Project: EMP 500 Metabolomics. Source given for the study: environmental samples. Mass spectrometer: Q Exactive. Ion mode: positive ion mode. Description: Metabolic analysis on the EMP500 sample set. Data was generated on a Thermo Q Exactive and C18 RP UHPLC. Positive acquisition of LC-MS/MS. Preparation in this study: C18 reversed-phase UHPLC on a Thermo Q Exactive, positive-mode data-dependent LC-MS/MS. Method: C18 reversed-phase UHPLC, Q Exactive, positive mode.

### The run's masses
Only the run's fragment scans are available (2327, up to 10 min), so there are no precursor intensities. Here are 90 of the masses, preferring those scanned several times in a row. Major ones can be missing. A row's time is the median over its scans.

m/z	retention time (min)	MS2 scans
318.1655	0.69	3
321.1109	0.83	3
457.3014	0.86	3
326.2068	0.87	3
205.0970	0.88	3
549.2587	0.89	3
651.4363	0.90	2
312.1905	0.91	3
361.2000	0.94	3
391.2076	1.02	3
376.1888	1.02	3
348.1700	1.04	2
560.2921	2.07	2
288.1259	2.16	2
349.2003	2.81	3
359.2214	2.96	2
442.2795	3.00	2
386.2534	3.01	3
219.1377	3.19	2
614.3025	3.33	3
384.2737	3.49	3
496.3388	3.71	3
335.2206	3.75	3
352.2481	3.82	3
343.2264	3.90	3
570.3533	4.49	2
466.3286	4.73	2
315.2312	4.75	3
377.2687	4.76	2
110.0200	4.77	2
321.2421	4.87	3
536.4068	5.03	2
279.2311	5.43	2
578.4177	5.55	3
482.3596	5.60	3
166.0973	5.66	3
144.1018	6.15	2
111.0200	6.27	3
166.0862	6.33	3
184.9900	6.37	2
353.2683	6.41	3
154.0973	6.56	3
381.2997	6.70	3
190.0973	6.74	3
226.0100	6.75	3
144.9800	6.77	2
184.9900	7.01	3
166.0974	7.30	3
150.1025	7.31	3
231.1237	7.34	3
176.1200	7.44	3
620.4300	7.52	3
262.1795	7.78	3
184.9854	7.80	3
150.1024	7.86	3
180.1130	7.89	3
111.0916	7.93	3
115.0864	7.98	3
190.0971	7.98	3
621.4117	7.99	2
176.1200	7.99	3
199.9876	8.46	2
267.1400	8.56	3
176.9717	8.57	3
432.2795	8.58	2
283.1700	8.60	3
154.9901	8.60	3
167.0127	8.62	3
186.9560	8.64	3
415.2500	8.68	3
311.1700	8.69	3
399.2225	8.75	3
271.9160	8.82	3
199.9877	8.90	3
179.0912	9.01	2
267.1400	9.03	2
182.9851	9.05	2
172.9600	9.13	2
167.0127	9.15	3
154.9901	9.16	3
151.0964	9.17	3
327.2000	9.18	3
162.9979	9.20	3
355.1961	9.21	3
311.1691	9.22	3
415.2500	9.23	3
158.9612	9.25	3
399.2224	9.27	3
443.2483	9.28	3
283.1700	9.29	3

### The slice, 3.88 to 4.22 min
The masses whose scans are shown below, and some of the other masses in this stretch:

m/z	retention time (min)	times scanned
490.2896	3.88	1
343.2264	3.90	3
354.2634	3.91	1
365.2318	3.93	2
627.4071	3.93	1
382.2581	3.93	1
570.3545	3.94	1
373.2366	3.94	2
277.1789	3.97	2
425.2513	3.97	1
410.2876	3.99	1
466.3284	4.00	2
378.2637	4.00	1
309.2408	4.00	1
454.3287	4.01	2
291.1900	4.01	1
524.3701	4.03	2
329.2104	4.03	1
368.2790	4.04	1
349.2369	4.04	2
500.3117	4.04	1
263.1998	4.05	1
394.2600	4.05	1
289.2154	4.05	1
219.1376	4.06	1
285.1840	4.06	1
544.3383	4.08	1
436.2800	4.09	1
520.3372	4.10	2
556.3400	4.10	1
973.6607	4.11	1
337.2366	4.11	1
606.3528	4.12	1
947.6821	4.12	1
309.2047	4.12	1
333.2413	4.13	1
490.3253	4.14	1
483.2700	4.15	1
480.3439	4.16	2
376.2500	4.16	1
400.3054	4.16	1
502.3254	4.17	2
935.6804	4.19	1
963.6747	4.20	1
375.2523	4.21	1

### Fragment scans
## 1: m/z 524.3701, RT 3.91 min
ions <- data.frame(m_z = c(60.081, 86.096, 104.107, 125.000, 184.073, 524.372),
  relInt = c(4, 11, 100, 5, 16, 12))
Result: C26H54NO7P, seen as [M+H]+: LPC 18:0. (lysophosphatidylcholine).
Peak assignments:
524.372 = C26H55NO7P+ precursor
184.073 = C5H15NO4P+
125.000 = C2H6O4P+
104.107 = C5H14NO+
86.096 = C5H12N+

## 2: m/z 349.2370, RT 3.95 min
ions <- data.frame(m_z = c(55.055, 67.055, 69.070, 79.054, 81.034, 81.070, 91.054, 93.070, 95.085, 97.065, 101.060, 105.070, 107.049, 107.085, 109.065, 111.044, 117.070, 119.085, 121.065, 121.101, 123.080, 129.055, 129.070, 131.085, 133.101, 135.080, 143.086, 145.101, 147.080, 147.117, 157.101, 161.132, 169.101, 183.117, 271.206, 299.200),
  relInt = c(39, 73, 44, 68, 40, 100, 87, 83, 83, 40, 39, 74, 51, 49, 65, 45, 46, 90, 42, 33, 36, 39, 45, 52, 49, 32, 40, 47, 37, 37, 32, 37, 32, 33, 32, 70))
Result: Ion formula C21H33O4+; adduct and structure open.
Peak assignments:
299.200 = C20H27O2+
271.206 = C19H27O+ loss of C2H6O3
183.117 = C14H15+
169.101 = C13H13+
161.132 = C12H17+
157.101 = C12H13+
147.117 = C11H15+
147.080 = C10H11O+
145.101 = C11H13+
143.086 = C11H11+
135.080 = C9H11O+
133.101 = C10H13+
131.085 = C10H11+
129.070 = C10H9+
129.055 = C6H9O3+
123.080 = C8H11O+
121.101 = C9H13+
121.065 = C8H9O+
119.085 = C9H11+
117.070 = C9H9+
111.044 = C6H7O2+
109.065 = C7H9O+
107.085 = C8H11+
107.049 = C7H7O+
105.070 = C8H9+
101.060 = C5H9O2+
97.065 = C6H9O+
95.085 = C7H11+
93.070 = C7H9+
91.054 = C7H7+
81.070 = C6H9+
81.034 = C5H5O+
79.054 = C6H7+
69.070 = C5H9+
67.055 = C5H7+
55.055 = C4H7+

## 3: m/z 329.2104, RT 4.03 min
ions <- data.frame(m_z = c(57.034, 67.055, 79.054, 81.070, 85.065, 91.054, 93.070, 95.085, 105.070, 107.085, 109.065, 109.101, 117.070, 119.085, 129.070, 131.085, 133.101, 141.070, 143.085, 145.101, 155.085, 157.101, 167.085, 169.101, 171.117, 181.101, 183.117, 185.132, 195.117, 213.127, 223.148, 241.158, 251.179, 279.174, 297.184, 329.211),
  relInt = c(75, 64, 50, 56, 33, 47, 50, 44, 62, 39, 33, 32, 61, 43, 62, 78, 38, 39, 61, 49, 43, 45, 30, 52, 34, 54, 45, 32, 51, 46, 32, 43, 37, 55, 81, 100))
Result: Ion formula C21H29O3+; adduct and structure open.
Peak assignments:
329.211 = C21H29O3+ precursor
297.184 = C20H25O2+ loss of CH4O
279.174 = C20H23O+
251.179 = C19H23+ loss of C2H6O3
241.158 = C17H21O+ loss of C4H8O2
223.148 = C17H19+
213.127 = C15H17O+
195.117 = C15H15+
185.132 = C14H17+
183.117 = C14H15+
181.101 = C14H13+
171.117 = C13H15+
169.101 = C13H13+
167.085 = C13H11+
157.101 = C12H13+
155.085 = C12H11+
145.101 = C11H13+
143.085 = C11H11+
141.070 = C11H9+
133.101 = C10H13+
131.085 = C10H11+
129.070 = C10H9+
119.085 = C9H11+
117.070 = C9H9+
109.101 = C8H13+
109.065 = C7H9O+
107.085 = C8H11+
105.070 = C8H9+
95.085 = C7H11+
93.070 = C7H9+
91.054 = C7H7+
85.065 = C5H9O+
81.070 = C6H9+
79.054 = C6H7+
67.055 = C5H7+
57.034 = C3H5O+

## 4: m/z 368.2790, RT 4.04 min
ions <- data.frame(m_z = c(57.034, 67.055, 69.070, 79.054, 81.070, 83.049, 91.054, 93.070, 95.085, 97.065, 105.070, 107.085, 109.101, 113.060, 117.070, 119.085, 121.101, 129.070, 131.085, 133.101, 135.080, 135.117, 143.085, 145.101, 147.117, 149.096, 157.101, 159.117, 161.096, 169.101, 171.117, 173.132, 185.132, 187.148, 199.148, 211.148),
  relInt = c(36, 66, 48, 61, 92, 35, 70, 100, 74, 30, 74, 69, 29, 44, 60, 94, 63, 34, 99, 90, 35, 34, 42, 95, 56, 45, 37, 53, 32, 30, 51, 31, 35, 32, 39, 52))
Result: C21H38NO4+; most likely C21H34O4 as [M+NH4]+. No structure assigned.
Peak assignments:
199.148 = C15H19+
187.148 = C14H19+
185.132 = C14H17+
173.132 = C13H17+
171.117 = C13H15+
169.101 = C13H13+
161.096 = C11H13O+
159.117 = C12H15+
157.101 = C12H13+
149.096 = C10H13O+
147.117 = C11H15+
145.101 = C11H13+
143.085 = C11H11+
135.117 = C10H15+
135.080 = C9H11O+
133.101 = C10H13+
131.085 = C10H11+
129.070 = C10H9+
121.101 = C9H13+
119.085 = C9H11+
117.070 = C9H9+
113.060 = C6H9O2+
109.101 = C8H13+
107.085 = C8H11+
105.070 = C8H9+
97.065 = C6H9O+
95.085 = C7H11+
93.070 = C7H9+
91.054 = C7H7+
83.049 = C5H7O+
81.070 = C6H9+
79.054 = C6H7+
69.070 = C5H9+
67.055 = C5H7+
57.034 = C3H5O+

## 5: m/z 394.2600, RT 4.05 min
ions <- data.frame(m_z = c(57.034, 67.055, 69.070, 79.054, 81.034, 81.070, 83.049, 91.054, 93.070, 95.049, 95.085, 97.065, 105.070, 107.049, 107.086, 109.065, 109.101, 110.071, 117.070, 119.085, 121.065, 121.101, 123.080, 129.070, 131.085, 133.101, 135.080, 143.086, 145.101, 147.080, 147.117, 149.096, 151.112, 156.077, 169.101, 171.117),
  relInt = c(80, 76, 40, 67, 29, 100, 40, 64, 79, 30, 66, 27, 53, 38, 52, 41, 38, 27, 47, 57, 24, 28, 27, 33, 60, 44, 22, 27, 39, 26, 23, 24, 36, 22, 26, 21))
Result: C22H36NO5+; most likely C22H32O5 as [M+NH4]+. No structure assigned.
Peak assignments:
171.117 = C13H15+
169.101 = C13H13+
151.112 = C10H15O+
149.096 = C10H13O+
147.117 = C11H15+
147.080 = C10H11O+
145.101 = C11H13+
143.086 = C11H11+
135.080 = C9H11O+
133.101 = C10H13+
131.085 = C10H11+
129.070 = C10H9+
123.080 = C8H11O+
121.101 = C9H13+
121.065 = C8H9O+
119.085 = C9H11+
117.070 = C9H9+
109.101 = C8H13+
109.065 = C7H9O+
107.086 = C8H11+
107.049 = C7H7O+
105.070 = C8H9+
97.065 = C6H9O+
95.085 = C7H11+
95.049 = C6H7O+
93.070 = C7H9+
91.054 = C7H7+
83.049 = C5H7O+
81.070 = C6H9+
81.034 = C5H5O+
79.054 = C6H7+
69.070 = C5H9+
67.055 = C5H7+
57.034 = C3H5O+

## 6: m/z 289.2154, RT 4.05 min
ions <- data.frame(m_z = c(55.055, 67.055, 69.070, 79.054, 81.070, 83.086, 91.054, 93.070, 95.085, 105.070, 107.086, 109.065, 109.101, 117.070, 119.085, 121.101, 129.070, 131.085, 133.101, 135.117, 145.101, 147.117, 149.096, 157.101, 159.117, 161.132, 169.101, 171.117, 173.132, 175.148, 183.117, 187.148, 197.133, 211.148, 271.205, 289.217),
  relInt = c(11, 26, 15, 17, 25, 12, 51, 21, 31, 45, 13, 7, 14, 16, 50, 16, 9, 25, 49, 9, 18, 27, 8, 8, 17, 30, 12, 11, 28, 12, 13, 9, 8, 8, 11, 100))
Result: Ion formula C19H29O2+; adduct and structure open.
Peak assignments:
289.217 = C19H29O2+ precursor
271.205 = C19H27O+ loss of H2O
211.148 = C16H19+
187.148 = C14H19+
175.148 = C13H19+
173.132 = C13H17+
171.117 = C13H15+
161.132 = C12H17+
159.117 = C12H15+
157.101 = C12H13+
149.096 = C10H13O+
147.117 = C11H15+
145.101 = C11H13+
135.117 = C10H15+
133.101 = C10H13+
131.085 = C10H11+
129.070 = C10H9+
121.101 = C9H13+
119.085 = C9H11+
117.070 = C9H9+
109.101 = C8H13+
109.065 = C7H9O+
107.086 = C8H11+
105.070 = C8H9+
95.085 = C7H11+
93.070 = C7H9+
91.054 = C7H7+
83.086 = C6H11+
81.070 = C6H9+
79.054 = C6H7+
69.070 = C5H9+
67.055 = C5H7+
55.055 = C4H7+

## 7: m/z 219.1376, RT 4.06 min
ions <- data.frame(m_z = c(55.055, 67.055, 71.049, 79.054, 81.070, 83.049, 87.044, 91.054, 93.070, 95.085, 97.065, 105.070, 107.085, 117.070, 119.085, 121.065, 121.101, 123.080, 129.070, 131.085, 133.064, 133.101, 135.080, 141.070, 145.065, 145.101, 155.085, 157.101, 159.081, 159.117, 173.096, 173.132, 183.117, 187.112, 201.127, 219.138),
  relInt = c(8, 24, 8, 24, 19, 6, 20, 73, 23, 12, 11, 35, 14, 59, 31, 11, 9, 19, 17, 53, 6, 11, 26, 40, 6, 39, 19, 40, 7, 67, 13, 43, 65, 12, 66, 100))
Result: Ion formula C14H19O2+; adduct and structure open.
Peak assignments:
219.138 = C14H19O2+ precursor
201.127 = C14H17O+ loss of H2O
187.112 = C13H15O+ loss of CH4O
183.117 = C14H15+ loss of 2 H2O
173.132 = C13H17+ loss of CH2O2
173.096 = C12H13O+ loss of C2H6O
159.117 = C12H15+ loss of C2H4O2
159.081 = C11H11O+ loss of C3H8O
157.101 = C12H13+ loss of C2H6O2
155.085 = C12H11+
145.101 = C11H13+ loss of C3H6O2
145.065 = C10H9O+ loss of C4H10O
141.070 = C11H9+
135.080 = C9H11O+ loss of C5H8O
133.101 = C10H13+ loss of C4H6O2
133.064 = C9H9O+ loss of C5H10O
131.085 = C10H11+ loss of C4H8O2
129.070 = C10H9+ loss of C4H10O2
123.080 = C8H11O+ loss of C6H8O
121.101 = C9H13+ loss of C5H6O2
121.065 = C8H9O+ loss of C6H10O
119.085 = C9H11+
117.070 = C9H9+
107.085 = C8H11+
105.070 = C8H9+
97.065 = C6H9O+
95.085 = C7H11+
93.070 = C7H9+
91.054 = C7H7+
87.044 = C4H7O2+
83.049 = C5H7O+
81.070 = C6H9+
79.054 = C6H7+
71.049 = C4H7O+
67.055 = C5H7+
55.055 = C4H7+

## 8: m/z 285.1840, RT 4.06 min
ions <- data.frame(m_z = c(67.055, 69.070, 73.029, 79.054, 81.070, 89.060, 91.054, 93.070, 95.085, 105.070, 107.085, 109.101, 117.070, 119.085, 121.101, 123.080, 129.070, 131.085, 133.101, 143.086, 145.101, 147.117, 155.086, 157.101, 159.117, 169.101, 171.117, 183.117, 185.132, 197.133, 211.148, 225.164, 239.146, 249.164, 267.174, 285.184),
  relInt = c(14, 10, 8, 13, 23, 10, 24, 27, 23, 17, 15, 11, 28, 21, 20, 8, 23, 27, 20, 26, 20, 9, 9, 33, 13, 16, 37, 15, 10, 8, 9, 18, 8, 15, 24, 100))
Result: Ion formula C19H25O2+; adduct and structure open.
Peak assignments:
285.184 = C19H25O2+ precursor
267.174 = C19H23O+ loss of H2O
249.164 = C19H21+ loss of 2 H2O
225.164 = C17H21+ loss of C2H4O2
211.148 = C16H19+ loss of C3H6O2
197.133 = C15H17+ loss of C4H8O2
185.132 = C14H17+
183.117 = C14H15+
171.117 = C13H15+
169.101 = C13H13+
159.117 = C12H15+
157.101 = C12H13+
155.086 = C12H11+
147.117 = C11H15+
145.101 = C11H13+
143.086 = C11H11+
133.101 = C10H13+
131.085 = C10H11+
129.070 = C10H9+
123.080 = C8H11O+
121.101 = C9H13+
119.085 = C9H11+
117.070 = C9H9+
109.101 = C8H13+
107.085 = C8H11+
105.070 = C8H9+
95.085 = C7H11+
93.070 = C7H9+
91.054 = C7H7+
81.070 = C6H9+
79.054 = C6H7+
73.029 = C3H5O2+
69.070 = C5H9+
67.055 = C5H7+

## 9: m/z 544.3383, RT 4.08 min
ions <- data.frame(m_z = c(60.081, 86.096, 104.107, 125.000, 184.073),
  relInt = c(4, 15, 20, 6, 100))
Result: Fragments are those of a lysophosphatidylcholine. Mass fits LPC 20:4, C28H50NO7P, as [M+H]+.
Peak assignments:
184.073 = C5H15NO4P+
125.000 = C2H6O4P+
104.107 = C5H14NO+
86.096 = C5H12N+

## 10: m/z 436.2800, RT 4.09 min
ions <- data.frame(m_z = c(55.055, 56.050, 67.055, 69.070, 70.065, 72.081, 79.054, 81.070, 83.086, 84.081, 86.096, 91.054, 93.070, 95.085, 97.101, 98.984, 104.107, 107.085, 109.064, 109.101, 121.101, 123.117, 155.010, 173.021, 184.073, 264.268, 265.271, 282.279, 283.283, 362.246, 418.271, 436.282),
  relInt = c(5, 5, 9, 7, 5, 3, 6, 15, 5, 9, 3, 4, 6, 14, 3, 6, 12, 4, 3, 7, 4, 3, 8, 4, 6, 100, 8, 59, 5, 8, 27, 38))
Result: Likely the lipid LPE O-16:2 (C21H42NO6P, [M+H]+).
Peak assignments:
436.282 = C21H43NO6P+ precursor
418.271 = C21H41NO5P+ loss of H2O
362.246 = C18H37NO4P+ loss of C3H6O2
282.279 = C18H36NO+
264.268 = C18H34N+
184.073 = C5H15NO4P+
173.021 = C3H10O6P+
155.010 = C3H8O5P+
109.101 = C8H13+
104.107 = C5H14NO+
98.984 = H4O4P+
95.085 = C7H11+
93.070 = C7H9+
91.054 = C7H7+
84.081 = C5H10N+
83.086 = C6H11+
81.070 = C6H9+
79.054 = C6H7+
70.065 = C4H8N+
69.070 = C5H9+
67.055 = C5H7+
56.050 = C3H6N+
55.055 = C4H7+

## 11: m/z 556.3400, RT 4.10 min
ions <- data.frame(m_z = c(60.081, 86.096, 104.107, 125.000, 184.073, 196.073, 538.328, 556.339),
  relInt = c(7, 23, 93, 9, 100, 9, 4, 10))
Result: Level 3: LPC 21:5 | C29H50NO7P | [M+H]+.
Peak assignments:
556.339 = C29H51NO7P+ precursor
196.073 = C6H15NO4P+
184.073 = C5H15NO4P+
125.000 = C2H6O4P+
104.107 = C5H14NO+
86.096 = C5H12N+
60.081 = C3H10N+

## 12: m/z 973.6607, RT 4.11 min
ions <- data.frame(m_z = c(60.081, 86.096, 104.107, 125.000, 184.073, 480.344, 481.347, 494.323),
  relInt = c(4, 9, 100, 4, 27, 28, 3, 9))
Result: Fragments with one fitting formula: 104.107 C5H14NO+, 86.096 C5H12N+. Often a marker: 104.107 (choline); isomers are possible.

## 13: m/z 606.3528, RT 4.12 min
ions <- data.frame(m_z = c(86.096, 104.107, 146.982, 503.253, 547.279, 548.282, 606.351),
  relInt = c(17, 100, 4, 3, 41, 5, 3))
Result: Tentatively the lipid LPC 23:5 (C31H54NO7P, [M+Na]+).
Peak assignments:
606.351 = C31H54NNaO7P+ precursor
547.279 = C28H45NaO7P+ loss of C3H9N
146.982 = C2H5NaO4P+
104.107 = C5H14NO+
86.096 = C5H12N+

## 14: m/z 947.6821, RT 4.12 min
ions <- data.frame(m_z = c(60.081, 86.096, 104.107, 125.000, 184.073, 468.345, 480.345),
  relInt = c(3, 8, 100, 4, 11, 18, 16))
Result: Fragments with one fitting formula: 104.107 C5H14NO+, 86.096 C5H12N+. Often a marker: 104.107 (choline); isomers are possible.

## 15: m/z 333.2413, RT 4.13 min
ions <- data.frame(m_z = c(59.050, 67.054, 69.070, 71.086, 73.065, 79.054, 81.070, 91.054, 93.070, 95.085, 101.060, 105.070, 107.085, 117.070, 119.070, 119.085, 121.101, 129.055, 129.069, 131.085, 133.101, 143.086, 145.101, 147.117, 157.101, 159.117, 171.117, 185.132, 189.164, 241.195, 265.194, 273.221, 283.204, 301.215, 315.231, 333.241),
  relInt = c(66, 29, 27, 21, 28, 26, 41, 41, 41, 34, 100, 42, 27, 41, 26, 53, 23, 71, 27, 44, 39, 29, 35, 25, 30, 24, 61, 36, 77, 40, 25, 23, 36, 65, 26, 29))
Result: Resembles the [M+H-H2O]+ spectrum of PGB1 (CCCCCC(O)C=CC1=C(CCCCCCC(=O)O)C(=O)CC1, m/z 319.2268); the precursor differs by +CH2. Ion formula C21H33O3+. The scaffold is a hypothesis.
Peak assignments:
333.241 = C21H33O3+ precursor
315.231 = C21H31O2+ loss of H2O
301.215 = C20H29O2+ loss of CH4O
283.204 = C20H27O+
273.221 = C19H29O+ loss of C2H4O2
265.194 = C20H25+
241.195 = C18H25+ loss of C3H8O3
185.132 = C14H17+
171.117 = C13H15+
159.117 = C12H15+
157.101 = C12H13+
147.117 = C11H15+
145.101 = C11H13+
143.086 = C11H11+
133.101 = C10H13+
131.085 = C10H11+
129.069 = C10H9+
129.055 = C6H9O3+
121.101 = C9H13+
119.085 = C9H11+
117.070 = C9H9+
107.085 = C8H11+
105.070 = C8H9+
101.060 = C5H9O2+
95.085 = C7H11+
93.070 = C7H9+
91.054 = C7H7+
81.070 = C6H9+
79.054 = C6H7+
71.086 = C5H11+
69.070 = C5H9+
67.054 = C5H7+

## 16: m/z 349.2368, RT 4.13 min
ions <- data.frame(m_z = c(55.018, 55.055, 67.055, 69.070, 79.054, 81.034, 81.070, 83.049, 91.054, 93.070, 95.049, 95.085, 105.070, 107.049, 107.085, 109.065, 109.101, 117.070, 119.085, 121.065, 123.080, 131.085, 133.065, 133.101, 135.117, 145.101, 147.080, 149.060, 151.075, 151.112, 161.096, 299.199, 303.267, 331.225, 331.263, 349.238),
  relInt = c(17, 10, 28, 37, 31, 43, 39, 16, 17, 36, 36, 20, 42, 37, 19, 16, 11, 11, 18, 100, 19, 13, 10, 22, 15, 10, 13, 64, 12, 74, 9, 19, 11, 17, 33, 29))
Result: Ion formula C21H33O4+; adduct and structure open. May be an in-source fragment.
Peak assignments:
349.238 = C21H33O4+ precursor
331.225 = C21H31O3+ loss of H2O
299.199 = C20H27O2+
161.096 = C11H13O+
151.112 = C10H15O+
151.075 = C9H11O2+
149.060 = C9H9O2+
147.080 = C10H11O+
145.101 = C11H13+
135.117 = C10H15+
133.101 = C10H13+
133.065 = C9H9O+
131.085 = C10H11+
123.080 = C8H11O+
121.065 = C8H9O+
119.085 = C9H11+
117.070 = C9H9+
109.101 = C8H13+
109.065 = C7H9O+
107.085 = C8H11+
107.049 = C7H7O+
105.070 = C8H9+
95.085 = C7H11+
95.049 = C6H7O+
93.070 = C7H9+
91.054 = C7H7+
83.049 = C5H7O+
81.070 = C6H9+
81.034 = C5H5O+
79.054 = C6H7+
69.070 = C5H9+
67.055 = C5H7+
55.055 = C4H7+
55.018 = C3H3O+

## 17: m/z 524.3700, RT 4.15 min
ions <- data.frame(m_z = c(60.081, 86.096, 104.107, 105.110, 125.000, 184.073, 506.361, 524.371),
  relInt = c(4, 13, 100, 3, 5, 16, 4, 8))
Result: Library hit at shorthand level: LPC 18:0 | C26H54NO7P | [M+H]+. Branching and the place of the chain on the backbone are not determined. Belongs to lysophosphatidylcholine.
Peak assignments:
524.371 = C26H55NO7P+ precursor
506.361 = C26H53NO6P+ loss of H2O
184.073 = C5H15NO4P+
125.000 = C2H6O4P+
104.107 = C5H14NO+
86.096 = C5H12N+

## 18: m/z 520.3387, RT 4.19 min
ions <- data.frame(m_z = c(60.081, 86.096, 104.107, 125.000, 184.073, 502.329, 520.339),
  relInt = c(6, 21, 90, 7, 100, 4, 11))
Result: Lipid: LPC 18:2 (C26H50NO7P, [M+H]+). Double-bond position and branching are not determined.
Peak assignments:
520.339 = C26H51NO7P+ precursor
502.329 = C26H49NO6P+ loss of H2O
184.073 = C5H15NO4P+
125.000 = C2H6O4P+
104.107 = C5H14NO+
86.096 = C5H12N+
60.081 = C3H10N+

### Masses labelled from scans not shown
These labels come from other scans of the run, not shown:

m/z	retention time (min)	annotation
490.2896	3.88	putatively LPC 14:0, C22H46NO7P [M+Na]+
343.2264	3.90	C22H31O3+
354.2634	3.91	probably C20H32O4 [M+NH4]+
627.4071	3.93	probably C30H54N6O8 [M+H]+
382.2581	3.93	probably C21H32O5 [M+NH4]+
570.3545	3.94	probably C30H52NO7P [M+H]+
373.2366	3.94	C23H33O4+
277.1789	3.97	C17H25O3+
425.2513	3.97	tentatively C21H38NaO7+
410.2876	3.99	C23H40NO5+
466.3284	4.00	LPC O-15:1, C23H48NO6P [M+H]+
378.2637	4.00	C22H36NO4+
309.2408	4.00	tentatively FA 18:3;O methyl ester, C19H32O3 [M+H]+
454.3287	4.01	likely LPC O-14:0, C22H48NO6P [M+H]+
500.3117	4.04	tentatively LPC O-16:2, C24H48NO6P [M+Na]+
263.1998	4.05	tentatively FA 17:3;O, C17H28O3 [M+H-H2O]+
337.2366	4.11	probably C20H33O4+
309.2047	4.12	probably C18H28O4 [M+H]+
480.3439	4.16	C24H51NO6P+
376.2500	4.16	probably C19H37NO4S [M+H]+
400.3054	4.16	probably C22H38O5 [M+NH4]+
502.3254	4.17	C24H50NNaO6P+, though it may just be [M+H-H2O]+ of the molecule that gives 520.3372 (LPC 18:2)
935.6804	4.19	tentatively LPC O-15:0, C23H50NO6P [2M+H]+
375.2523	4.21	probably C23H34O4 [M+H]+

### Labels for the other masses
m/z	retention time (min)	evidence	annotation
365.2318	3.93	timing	probably [M+H]+ of the molecule that gives 382.2581 (C21H32O5)
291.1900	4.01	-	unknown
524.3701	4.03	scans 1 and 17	putatively LPC 18:0, C26H54NO7P [M+H]+
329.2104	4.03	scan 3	C21H29O3+
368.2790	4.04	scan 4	probably C21H34O4 [M+NH4]+
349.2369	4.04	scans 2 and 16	C21H33O4+
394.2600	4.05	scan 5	probably C22H32O5 [M+NH4]+
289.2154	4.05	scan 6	C19H29O2+
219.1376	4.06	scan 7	C14H19O2+
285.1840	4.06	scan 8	C19H25O2+
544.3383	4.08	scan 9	LPC 20:4, C28H50NO7P [M+H]+
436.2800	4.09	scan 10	likely LPE O-16:2, C21H42NO6P [M+H]+
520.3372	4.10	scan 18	LPC 18:2, C26H50NO7P [M+H]+
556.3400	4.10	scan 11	LPC 21:5, C29H50NO7P [M+H]+
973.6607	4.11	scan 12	unknown
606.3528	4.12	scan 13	tentatively LPC 23:5, C31H54NO7P [M+Na]+
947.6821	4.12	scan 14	unknown
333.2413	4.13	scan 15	C21H33O3+
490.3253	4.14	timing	probably [M+Na]+ of the molecule that gives 935.6804 (tentatively LPC O-15:0)
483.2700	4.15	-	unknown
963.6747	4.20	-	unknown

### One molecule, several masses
- At 3.93 min, 2 masses probably come from one molecule, C21H32O5: 382.2581 [M+NH4]+ and 365.2318 [M+H]+.
- At 4.19 min, 2 masses probably come from one molecule, tentatively LPC O-15:0 (C23H50NO6P): 935.6804 [2M+H]+ and 490.3253 [M+Na]+.